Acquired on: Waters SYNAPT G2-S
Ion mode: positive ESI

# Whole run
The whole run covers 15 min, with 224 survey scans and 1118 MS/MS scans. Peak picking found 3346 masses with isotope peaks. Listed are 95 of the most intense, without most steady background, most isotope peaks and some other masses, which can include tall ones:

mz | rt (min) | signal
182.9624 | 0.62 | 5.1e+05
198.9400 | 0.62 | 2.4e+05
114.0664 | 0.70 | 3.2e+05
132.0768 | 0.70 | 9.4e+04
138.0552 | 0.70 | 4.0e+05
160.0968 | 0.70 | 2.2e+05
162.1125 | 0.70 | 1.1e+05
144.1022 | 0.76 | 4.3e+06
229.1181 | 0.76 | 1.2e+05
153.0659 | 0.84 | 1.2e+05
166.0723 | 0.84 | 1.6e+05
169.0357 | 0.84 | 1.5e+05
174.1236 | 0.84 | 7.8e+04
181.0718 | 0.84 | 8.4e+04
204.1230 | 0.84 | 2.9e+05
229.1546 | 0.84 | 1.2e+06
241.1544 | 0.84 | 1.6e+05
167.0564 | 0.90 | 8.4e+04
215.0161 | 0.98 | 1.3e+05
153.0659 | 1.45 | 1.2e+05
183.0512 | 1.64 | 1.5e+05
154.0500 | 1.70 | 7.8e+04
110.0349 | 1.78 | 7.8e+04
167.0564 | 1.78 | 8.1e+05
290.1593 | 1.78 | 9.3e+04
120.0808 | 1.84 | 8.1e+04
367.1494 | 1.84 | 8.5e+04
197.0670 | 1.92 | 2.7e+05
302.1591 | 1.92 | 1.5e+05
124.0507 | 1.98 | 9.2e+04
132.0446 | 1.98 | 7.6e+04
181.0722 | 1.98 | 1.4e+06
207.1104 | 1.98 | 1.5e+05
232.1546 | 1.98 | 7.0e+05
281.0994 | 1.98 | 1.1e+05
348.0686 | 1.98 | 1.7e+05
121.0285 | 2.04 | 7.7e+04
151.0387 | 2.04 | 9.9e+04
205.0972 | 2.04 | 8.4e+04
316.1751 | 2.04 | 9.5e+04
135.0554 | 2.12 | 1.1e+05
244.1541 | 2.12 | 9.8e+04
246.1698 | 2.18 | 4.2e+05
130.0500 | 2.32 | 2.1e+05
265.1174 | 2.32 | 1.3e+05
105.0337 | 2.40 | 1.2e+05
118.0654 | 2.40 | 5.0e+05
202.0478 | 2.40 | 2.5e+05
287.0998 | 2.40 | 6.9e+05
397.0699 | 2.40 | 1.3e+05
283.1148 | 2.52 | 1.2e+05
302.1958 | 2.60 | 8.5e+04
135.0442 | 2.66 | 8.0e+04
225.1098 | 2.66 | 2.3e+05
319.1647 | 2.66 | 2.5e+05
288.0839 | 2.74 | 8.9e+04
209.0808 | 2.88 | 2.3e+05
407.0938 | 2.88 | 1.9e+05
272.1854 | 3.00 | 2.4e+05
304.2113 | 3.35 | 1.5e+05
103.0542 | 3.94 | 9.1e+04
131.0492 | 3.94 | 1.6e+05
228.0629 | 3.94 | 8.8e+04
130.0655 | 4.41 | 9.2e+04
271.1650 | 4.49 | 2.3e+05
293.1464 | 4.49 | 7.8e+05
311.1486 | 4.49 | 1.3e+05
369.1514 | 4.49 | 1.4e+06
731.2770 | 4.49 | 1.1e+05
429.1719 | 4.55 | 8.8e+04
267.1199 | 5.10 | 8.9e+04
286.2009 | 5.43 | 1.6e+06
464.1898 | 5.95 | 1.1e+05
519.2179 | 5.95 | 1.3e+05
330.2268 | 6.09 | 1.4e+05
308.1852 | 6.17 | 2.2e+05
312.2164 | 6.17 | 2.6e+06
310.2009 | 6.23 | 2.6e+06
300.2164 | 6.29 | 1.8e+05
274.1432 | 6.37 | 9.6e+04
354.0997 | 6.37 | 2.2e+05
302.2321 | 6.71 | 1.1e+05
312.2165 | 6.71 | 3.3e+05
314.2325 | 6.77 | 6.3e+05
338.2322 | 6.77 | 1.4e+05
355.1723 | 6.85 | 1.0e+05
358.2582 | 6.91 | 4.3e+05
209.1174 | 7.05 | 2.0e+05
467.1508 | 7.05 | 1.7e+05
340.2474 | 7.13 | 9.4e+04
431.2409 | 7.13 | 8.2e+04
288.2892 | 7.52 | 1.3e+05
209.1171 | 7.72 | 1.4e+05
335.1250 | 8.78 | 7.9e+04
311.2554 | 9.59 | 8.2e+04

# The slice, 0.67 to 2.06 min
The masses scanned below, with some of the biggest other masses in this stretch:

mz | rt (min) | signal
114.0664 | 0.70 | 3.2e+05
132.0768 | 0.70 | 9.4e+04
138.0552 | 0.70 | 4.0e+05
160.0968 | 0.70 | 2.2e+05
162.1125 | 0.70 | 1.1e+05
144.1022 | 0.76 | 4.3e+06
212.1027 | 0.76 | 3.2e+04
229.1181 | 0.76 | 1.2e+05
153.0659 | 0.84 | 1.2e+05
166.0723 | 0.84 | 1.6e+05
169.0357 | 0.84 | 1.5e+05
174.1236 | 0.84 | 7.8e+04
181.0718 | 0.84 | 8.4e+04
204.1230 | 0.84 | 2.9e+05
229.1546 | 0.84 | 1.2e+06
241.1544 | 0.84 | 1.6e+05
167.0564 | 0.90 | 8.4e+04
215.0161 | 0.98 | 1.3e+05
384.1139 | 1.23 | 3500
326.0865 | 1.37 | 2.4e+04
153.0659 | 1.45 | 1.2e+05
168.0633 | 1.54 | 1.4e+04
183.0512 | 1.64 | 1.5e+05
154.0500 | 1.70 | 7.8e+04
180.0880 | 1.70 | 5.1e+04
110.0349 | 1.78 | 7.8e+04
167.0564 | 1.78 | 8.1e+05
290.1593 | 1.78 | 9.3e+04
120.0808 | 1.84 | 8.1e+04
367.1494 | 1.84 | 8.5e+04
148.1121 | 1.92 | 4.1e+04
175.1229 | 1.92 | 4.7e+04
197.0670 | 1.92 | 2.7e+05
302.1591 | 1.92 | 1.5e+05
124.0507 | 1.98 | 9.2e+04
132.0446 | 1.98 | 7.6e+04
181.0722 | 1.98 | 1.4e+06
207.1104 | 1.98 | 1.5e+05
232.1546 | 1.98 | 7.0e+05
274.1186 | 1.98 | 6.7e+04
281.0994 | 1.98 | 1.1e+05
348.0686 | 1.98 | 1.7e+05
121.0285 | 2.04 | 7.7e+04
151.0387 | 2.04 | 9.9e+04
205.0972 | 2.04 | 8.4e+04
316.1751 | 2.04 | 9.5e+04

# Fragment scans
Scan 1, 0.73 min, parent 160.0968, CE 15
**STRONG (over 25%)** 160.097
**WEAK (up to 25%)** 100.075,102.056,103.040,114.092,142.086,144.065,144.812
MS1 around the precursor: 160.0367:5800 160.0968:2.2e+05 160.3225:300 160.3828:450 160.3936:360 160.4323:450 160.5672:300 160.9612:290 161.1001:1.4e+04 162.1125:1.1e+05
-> Ion formula C7H14NO3+; adduct and structure open. (p = 1.00).
Peaks:
- 100.075 C5H10NO+ (C2H4O2 lost)
- 102.056 C4H8NO2+ (C3H6O lost)
- 103.040 C4H7O3+ (C3H7N lost)
- 114.092 C6H12NO+ (CH2O2 lost)
- 142.086 C7H12NO2+ (H2O lost)
- 144.065 C6H10NO3+ (CH4 lost)
- 160.097 precursor

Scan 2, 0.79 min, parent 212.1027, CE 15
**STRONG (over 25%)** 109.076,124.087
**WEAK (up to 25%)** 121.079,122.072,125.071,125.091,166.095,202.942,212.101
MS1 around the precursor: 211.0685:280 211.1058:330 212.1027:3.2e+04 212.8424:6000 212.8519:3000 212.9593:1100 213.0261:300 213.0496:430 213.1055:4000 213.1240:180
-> Ion formula C9H14N3O3+; adduct and structure open. (p = 1.00). Class: Carboxylic acids and derivatives.
Peaks:
- 109.076 C6H9N2+
- 122.072 C6H8N3+ (C3H6O3 lost)
- 124.087 C6H10N3+ (C3H4O3 lost)
- 125.071 C6H9N2O+ (C3H5NO2 lost)
- 212.101 precursor

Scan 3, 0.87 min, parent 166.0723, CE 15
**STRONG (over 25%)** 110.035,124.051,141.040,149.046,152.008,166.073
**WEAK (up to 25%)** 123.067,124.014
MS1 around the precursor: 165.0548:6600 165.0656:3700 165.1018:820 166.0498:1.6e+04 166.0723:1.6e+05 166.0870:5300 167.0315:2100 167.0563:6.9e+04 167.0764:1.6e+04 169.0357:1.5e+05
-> C6H8N5O+; most likely C6H7N5O as [M+H]+. No structure assigned. (p = 0.96). Class: Imidazopyrimidines.
Peaks:
- 110.035 C4H4N3O+ (C2H4N2 lost)
- 123.067 C5H7N4+ (HNCO lost)
- 124.051 C5H6N3O+ (CH2N2 lost)
- 149.046 C6H5N4O+ (NH3 lost)
- 166.073 precursor
Candidates for C6H7N5O [M+H]+, with the chance of each:
- 1-Methylguanine, Cn1c(N)nc2nc[nH]c2c1=O 27%
- 7-MeG, Cn1cnc2nc(N)nc(O)c21 6%
- 2-amino-9-methanidyl-1,9-dihydropurin-9-ium-6-one, [CH2-][NH+]1C=Nc2c1nc(N)[nH]c2=O 5%
- none of these 62%

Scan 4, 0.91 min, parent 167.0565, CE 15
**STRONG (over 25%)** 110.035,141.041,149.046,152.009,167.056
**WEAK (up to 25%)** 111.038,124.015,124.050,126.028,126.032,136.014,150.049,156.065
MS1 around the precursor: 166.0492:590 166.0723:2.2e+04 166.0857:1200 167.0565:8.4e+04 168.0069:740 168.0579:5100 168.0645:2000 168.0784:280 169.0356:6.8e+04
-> C6H7N4O2+; most likely C6H6N4O2 as [M+H]+. No structure assigned. (p = 0.96). Class: Imidazopyrimidines.
Peaks:
- 110.035 C4H4N3O+ (C2H3NO lost)
- 124.015 C4H2N3O2+ (C2H5N lost)
- 124.050 C5H6N3O+ (HNCO lost)
- 141.041 C4H5N4O2+ (C2H2 lost)
- 149.046 C6H5N4O+ (H2O lost)
- 167.056 precursor
Candidates for C6H6N4O2 [M+H]+, with the chance of each:
- 1-Methylxanthine, Cn1c(=O)[nH]c2nc[nH]c2c1=O 31%
- 3-imino-5-methylpyrrolo[3,4-c]pyrazole-4,6-diol, Cn1c(O)c2c(c1O)C(=N)N=N2 5%
- none of these 64%

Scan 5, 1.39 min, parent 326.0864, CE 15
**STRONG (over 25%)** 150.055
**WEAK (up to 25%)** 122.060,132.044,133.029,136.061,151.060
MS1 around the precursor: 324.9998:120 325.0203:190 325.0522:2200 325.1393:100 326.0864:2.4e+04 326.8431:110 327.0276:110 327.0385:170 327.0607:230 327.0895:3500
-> C14H16NO8+; most likely C14H15NO8 as [M+H]+. No structure assigned. (p = 0.93). Class: Organooxygen compounds.
Peaks:
- 122.060 C7H8NO+
- 132.044 C8H6NO+
- 133.029 C8H5O2+
- 136.061 C4H10NO4+
- 150.055 C8H8NO2+

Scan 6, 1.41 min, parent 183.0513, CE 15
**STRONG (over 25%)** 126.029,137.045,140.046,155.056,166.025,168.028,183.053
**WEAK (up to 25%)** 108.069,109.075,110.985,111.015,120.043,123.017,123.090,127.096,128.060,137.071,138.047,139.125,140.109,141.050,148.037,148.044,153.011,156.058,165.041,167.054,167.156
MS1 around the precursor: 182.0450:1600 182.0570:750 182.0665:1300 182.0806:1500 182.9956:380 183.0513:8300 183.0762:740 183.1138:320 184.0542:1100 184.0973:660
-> Ion formula C6H7N4O3+; adduct and structure open. (p = 1.00).
Peaks:
- 126.029 C4H4N3O2+ (C2H3NO lost)
- 137.045 C5H5N4O+ (CH2O2 lost)
- 140.046 C5H6N3O2+ (HNCO lost)
- 155.056 C5H7N4O2+ (CO lost)
- 165.041 C6H5N4O2+ (H2O lost)
- 166.025 C6H4N3O3+ (NH3 lost)
- 183.053 precursor
Candidates for C6H6N4O3 [M+H]+, with the chance of each:
- 7-Methyluric acid, Cn1c(=O)[nH]c2[nH]c(=O)[nH]c(=O)c21 21%
- 8-(hydroxymethyl)-3,7-dihydropurine-2,6-dione, O=c1[nH]c(=O)c2[nH]c(CO)nc2[nH]1 9%
- 3-methyluric acid, Cn1c(=O)[nH]c(=O)c2[nH]c(=O)[nH]c21 6%
- none of these 64%

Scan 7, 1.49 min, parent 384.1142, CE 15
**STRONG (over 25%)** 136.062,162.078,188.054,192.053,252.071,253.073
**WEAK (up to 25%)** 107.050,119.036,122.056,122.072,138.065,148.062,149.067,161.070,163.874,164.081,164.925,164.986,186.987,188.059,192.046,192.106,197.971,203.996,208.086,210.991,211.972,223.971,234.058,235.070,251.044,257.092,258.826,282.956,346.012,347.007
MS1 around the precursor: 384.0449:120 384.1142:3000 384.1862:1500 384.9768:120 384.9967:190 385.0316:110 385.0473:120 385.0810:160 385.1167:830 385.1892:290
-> S-N6-succinyladenosine, O=C(O)CC(Nc1ncnc2c1ncn2C1OC(CO)C(O)C1O)C(=O)O; C14H17N5O8, [M+H]+. No standard was run. (p = 0.94).
Peaks:
- 107.050 C7H7O+
- 119.036 C5H3N4+
- 122.072 C6H8N3+
- 162.078 C7H8N5+
- 192.053 C7H6N5O2+
- 208.086 C13H10N3+
- 252.071 C8H14NO8+
Candidates for C14H17N5O8 [M+H]+, with the chance of each:
- S-N6-succinyladenosine, O=C(O)CC(Nc1ncnc2c1ncn2C1OC(CO)C(O)C1O)C(=O)O 94%
- none of these 6%

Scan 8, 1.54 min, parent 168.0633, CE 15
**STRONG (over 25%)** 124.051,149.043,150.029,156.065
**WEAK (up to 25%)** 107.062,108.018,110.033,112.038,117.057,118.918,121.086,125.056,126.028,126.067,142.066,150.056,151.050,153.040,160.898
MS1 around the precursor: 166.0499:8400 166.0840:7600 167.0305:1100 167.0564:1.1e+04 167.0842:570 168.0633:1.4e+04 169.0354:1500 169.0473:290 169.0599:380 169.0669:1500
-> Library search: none. Formula: undetermined. Fragments with one fitting formula: 108.018 C4H2N3O+.

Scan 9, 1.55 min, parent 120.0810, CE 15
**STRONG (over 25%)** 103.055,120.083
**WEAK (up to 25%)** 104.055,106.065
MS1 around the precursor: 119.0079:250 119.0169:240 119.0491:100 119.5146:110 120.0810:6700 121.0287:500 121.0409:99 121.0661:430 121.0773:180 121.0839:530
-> Ion formula C8H10N+; adduct and structure open. (p = 1.00).
Peaks:
- 103.055 C8H7+ (NH3 lost)
- 106.065 C7H8N+ (CH2 lost)

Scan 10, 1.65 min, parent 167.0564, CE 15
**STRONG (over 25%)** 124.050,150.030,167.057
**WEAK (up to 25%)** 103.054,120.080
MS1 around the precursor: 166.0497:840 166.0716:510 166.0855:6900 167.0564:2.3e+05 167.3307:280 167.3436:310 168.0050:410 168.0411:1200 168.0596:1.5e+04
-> C6H7N4O2+; most likely C6H6N4O2 as [M+H]+. No structure assigned. (p = 1.00). Class: Imidazopyrimidines.
Peaks:
- 124.050 C5H6N3O+ (HNCO lost)
- 150.030 C6H4N3O2+ (NH3 lost)
- 167.057 precursor
Candidates for C6H6N4O2 [M+H]+, with the chance of each:
- 7-methylxanthine, Cn1cnc2nc(O)nc(O)c21 49%
- 3-Methylxanthine, Cn1c(=O)[nH]c(=O)c2[nH]cnc21 7%
- 9-Methylxanthine, Cn1cnc2c(=O)[nH]c(=O)[nH]c21 4%
- none of these 40%

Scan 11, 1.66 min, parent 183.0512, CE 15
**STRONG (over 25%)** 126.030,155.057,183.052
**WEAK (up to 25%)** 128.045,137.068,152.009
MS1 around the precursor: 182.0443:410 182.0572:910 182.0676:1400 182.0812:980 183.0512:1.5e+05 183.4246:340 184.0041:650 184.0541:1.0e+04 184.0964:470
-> C6H7N4O3+; most likely C6H6N4O3 as [M+H]+. No structure assigned. (p = 0.90).
Peaks:
- 126.030 C4H4N3O2+ (C2H3NO lost)
- 128.045 C4H6N3O2+ (C2HNO lost)
- 155.057 C5H7N4O2+ (CO lost)
- 183.052 precursor
Candidates for C6H6N4O3 [M+H]+, with the chance of each:
- 1-methyluric acid, Cn1c(=O)[nH]c2[nH]c(=O)[nH]c2c1=O 44%
- CN1C(=O)NC(=N)C(=NC=O)C1=O 13%
- 2-methoxy-7,9-dihydro-1H-purine-6,8-dione, COc1nc2[nH]c(=O)[nH]c2c(=O)[nH]1 5%
- none of these 38%

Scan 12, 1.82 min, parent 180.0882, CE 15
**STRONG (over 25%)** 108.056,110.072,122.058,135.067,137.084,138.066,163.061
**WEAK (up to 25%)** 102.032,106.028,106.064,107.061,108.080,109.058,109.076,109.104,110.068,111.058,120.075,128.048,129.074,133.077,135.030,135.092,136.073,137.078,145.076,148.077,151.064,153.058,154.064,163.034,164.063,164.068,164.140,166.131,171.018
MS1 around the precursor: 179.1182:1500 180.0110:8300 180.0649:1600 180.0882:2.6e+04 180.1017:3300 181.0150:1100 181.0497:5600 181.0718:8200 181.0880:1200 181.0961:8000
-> C7H10N5O+; most likely C7H9N5O as [M+H]+. No structure assigned. (p = 0.82).
Peaks:
- 107.061 C6H7N2+ (CH3N3O lost)
- 108.056 C5H6N3+ (C2H4N2O lost)
- 109.076 C6H9N2+ (CHN3O lost)
- 110.072 C5H8N3+ (C2H2N2O lost)
- 135.030 C5H3N4O+ (C2H7N lost)
- 135.067 C6H7N4+ (CH3NO lost)
- 138.066 C6H8N3O+ (CH2N2 lost)
- 163.061 C7H7N4O+ (NH3 lost)

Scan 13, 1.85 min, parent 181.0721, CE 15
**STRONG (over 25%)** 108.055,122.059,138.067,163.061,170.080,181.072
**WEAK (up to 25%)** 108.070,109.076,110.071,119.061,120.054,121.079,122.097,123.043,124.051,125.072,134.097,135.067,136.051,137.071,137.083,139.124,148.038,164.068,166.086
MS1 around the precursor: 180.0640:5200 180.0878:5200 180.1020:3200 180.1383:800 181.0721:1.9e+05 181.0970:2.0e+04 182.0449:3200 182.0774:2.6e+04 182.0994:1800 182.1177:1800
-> C7H9N4O2+; most likely C7H8N4O2 as [M+H]+. No structure assigned. (p = 0.98).
Peaks:
- 108.055 C5H6N3+ (C2H3NO2 lost)
- 109.076 C6H9N2+ (CN2O2 lost)
- 110.071 C5H8N3+ (C2HNO2 lost)
- 124.051 C5H6N3O+ (C2H3NO lost)
- 125.072 C6H9N2O+ (CN2O lost)
- 135.067 C6H7N4+ (CH2O2 lost)
- 136.051 C6H6N3O+ (CH3NO lost)
- 137.083 C6H9N4+ (CO2 lost)
- 138.067 C6H8N3O+ (HNCO lost)
- 163.061 C7H7N4O+ (H2O lost)
- 181.072 precursor
Candidates for C7H8N4O2 [M+H]+, with the chance of each:
- Theobromine, Cn1cnc2c1c(=O)[nH]c(=O)n2C 23%
- none of these 77%

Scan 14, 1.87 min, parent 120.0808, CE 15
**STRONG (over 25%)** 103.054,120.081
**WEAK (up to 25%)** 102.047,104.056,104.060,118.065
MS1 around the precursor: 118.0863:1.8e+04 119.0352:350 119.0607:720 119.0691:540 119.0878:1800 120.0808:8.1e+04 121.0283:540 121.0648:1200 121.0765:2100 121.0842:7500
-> Ion formula C8H10N+; adduct and structure open. (p = 0.92).
Peaks:
- 103.054 C8H7+ (NH3 lost)
- 120.081 precursor

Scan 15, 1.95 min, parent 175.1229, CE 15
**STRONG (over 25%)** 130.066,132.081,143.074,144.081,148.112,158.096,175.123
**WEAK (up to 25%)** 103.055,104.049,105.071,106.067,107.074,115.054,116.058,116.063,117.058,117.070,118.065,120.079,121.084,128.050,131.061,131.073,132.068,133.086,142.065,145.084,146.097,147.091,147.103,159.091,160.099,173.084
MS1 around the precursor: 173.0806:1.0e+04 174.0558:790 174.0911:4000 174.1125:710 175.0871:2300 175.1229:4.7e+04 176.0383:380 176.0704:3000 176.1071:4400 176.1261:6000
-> C11H15N2+; most likely C11H14N2 as [M+H]+. No structure assigned. (p = 0.74).
Peaks:
- 103.055 C8H7+ (C3H8N2 lost)
- 104.049 C7H6N+ (C4H9N lost)
- 105.071 C8H9+ (C3H6N2 lost)
- 106.067 C7H8N+ (C4H7N lost)
- 115.054 C9H7+ (C2H8N2 lost)
- 117.070 C9H9+ (C2H6N2 lost)
- 118.065 C8H8N+ (C3H7N lost)
- 130.066 C9H8N+ (C2H7N lost)
- 131.061 C8H7N2+ (C3H8 lost)
- 132.081 C9H10N+ (C2H5N lost)
- 144.081 C10H10N+ (CH5N lost)
- 146.097 C10H12N+ (CH3N lost)
- 147.091 C9H11N2+ (C2H4 lost)
- 148.112 C10H14N+ (HCN lost)
- 158.096 C11H12N+ (NH3 lost)
- 159.091 C10H11N2+ (CH4 lost)
- 175.123 precursor

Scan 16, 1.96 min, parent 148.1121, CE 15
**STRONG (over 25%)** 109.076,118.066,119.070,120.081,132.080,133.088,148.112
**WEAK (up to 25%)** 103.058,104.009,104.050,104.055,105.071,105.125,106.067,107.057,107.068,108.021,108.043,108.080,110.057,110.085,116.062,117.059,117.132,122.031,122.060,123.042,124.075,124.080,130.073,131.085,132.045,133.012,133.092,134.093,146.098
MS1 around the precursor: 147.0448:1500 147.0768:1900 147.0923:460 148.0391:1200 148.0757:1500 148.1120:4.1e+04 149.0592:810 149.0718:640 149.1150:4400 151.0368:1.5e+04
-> Elutes with scan 15, which has this ion among its fragments, so it may be a piece broken off in the ion source. Going by this scan only: Ion formula C10H14N+; adduct and structure open.

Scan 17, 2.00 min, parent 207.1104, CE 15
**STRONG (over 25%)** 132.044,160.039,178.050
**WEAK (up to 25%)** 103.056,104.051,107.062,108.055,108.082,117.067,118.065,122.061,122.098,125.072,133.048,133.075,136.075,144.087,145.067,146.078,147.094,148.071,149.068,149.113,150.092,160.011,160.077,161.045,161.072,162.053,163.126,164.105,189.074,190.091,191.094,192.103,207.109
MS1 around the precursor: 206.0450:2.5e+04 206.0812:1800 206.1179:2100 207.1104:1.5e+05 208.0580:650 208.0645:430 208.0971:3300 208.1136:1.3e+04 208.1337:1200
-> Ion formula C9H16N2NaO2+; adduct and structure open. Another ion of the same compound would help confirm this. Much of the strong signal is not assigned to this ion.

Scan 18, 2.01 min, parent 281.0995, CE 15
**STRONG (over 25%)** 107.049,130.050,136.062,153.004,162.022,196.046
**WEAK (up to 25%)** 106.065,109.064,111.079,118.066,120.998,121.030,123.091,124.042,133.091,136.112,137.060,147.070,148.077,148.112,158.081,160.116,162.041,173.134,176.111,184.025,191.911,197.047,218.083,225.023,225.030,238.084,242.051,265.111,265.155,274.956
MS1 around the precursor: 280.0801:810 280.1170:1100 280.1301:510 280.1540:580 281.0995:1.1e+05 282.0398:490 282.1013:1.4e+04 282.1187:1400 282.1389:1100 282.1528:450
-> C10H13N6O4+; most likely C10H12N6O4 as [M+H]+. No structure assigned. A better scan would help confirm this. (p = 0.73).
Peaks:
- 106.065 C7H8N+
- 123.091 C7H11N2+
- 130.050 C5H8NO3+
- 153.004 C4HN4O3+
- 158.081 C7H12NO3+
- 162.041 C6H4N5O+
- 196.046 C6H6N5O3+ (C4H7NO lost)
Candidates for C10H12N6O4 [M+H]+, with the chance of each:
- 3-hydroxy-2-(7H-purin-6-ylcarbamoylamino)butanoic acid, CC(O)C(NC(=O)Nc1ncnc2nc[nH]c12)C(=O)O 15%
- none of these 85%

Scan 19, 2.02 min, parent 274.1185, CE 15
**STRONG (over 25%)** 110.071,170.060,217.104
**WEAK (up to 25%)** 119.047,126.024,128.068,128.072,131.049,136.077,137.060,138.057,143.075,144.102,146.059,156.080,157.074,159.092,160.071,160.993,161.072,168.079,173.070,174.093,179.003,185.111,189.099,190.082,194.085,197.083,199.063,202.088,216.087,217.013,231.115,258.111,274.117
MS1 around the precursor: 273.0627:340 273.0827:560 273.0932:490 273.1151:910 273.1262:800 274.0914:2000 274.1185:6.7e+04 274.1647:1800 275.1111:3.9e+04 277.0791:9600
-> C14H16N3O3+; most likely C14H15N3O3 as [M+H]+. No structure assigned. (p = 0.92). Class: Carboxylic acids and derivatives. A better scan would help confirm this.
Peaks:
- 110.071 C5H8N3+
- 128.072 C6H10NO2+
- 131.049 C9H7O+
- 136.077 C8H10NO+
- 137.060 C8H9O2+
- 156.080 C11H10N+
- 159.092 C10H11N2+
- 160.071 C5H10N3O3+
- 161.072 C9H9N2O+
- 170.060 C11H8NO+
- 173.070 C10H9N2O+
- 231.115 C13H15N2O2+ (HNCO lost)
- 274.117 precursor
Candidates for C14H15N3O3 [M+H]+, with the chance of each:
- O=C(Cc1ccccc1)NC(Cc1cnc[nH]1)C(=O)O 45%
- none of these 55%

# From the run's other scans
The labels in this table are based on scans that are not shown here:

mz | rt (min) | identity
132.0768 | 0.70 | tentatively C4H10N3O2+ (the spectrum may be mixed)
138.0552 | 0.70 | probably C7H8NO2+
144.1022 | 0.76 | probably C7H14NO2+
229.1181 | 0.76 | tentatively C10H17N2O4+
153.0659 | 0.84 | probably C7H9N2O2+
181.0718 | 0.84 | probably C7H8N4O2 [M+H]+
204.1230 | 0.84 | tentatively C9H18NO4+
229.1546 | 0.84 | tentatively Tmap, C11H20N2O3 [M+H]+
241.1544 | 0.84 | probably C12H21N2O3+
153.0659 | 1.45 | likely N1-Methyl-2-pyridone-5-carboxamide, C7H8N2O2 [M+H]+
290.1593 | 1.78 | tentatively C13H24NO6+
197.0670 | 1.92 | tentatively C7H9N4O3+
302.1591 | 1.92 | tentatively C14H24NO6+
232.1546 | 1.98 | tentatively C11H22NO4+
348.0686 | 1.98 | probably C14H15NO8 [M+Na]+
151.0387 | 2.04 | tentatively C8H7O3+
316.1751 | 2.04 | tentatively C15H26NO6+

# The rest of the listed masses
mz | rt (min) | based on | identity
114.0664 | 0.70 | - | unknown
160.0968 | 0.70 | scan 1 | C7H14NO3+
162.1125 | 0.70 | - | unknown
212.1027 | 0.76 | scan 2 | C9H14N3O3+
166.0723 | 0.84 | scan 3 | probably C6H7N5O [M+H]+
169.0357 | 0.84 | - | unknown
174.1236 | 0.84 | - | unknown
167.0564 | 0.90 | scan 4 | probably C6H6N4O2 [M+H]+
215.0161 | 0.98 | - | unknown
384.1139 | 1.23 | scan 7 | S-N6-succinyladenosine, C14H17N5O8 [M+H]+
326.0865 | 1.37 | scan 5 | probably C14H15NO8 [M+H]+
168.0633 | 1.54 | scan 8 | unknown
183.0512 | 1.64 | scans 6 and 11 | probably C6H6N4O3 [M+H]+
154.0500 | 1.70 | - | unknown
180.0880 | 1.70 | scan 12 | probably C7H9N5O [M+H]+
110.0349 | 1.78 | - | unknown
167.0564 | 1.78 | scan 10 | probably C6H6N4O2 [M+H]+
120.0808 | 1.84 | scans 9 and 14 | C8H10N+
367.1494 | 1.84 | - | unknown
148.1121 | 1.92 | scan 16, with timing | C10H14N+, probably an in-source fragment of the molecule that gives 175.1229 (C11H14N2)
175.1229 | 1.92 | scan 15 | probably C11H14N2 [M+H]+
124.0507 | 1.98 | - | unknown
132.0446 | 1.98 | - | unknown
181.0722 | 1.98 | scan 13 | probably C7H8N4O2 [M+H]+
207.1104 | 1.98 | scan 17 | probably C9H16N2NaO2+ (the spectrum may be mixed)
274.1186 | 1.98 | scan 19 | probably C14H15N3O3 [M+H]+
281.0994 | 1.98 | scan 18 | probably C10H12N6O4 [M+H]+
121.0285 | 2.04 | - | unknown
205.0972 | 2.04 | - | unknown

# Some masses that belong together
- At 1.92 min, 2 masses probably come from one molecule, C11H14N2: 175.1229 [M+H]+ and 148.1121 fragment.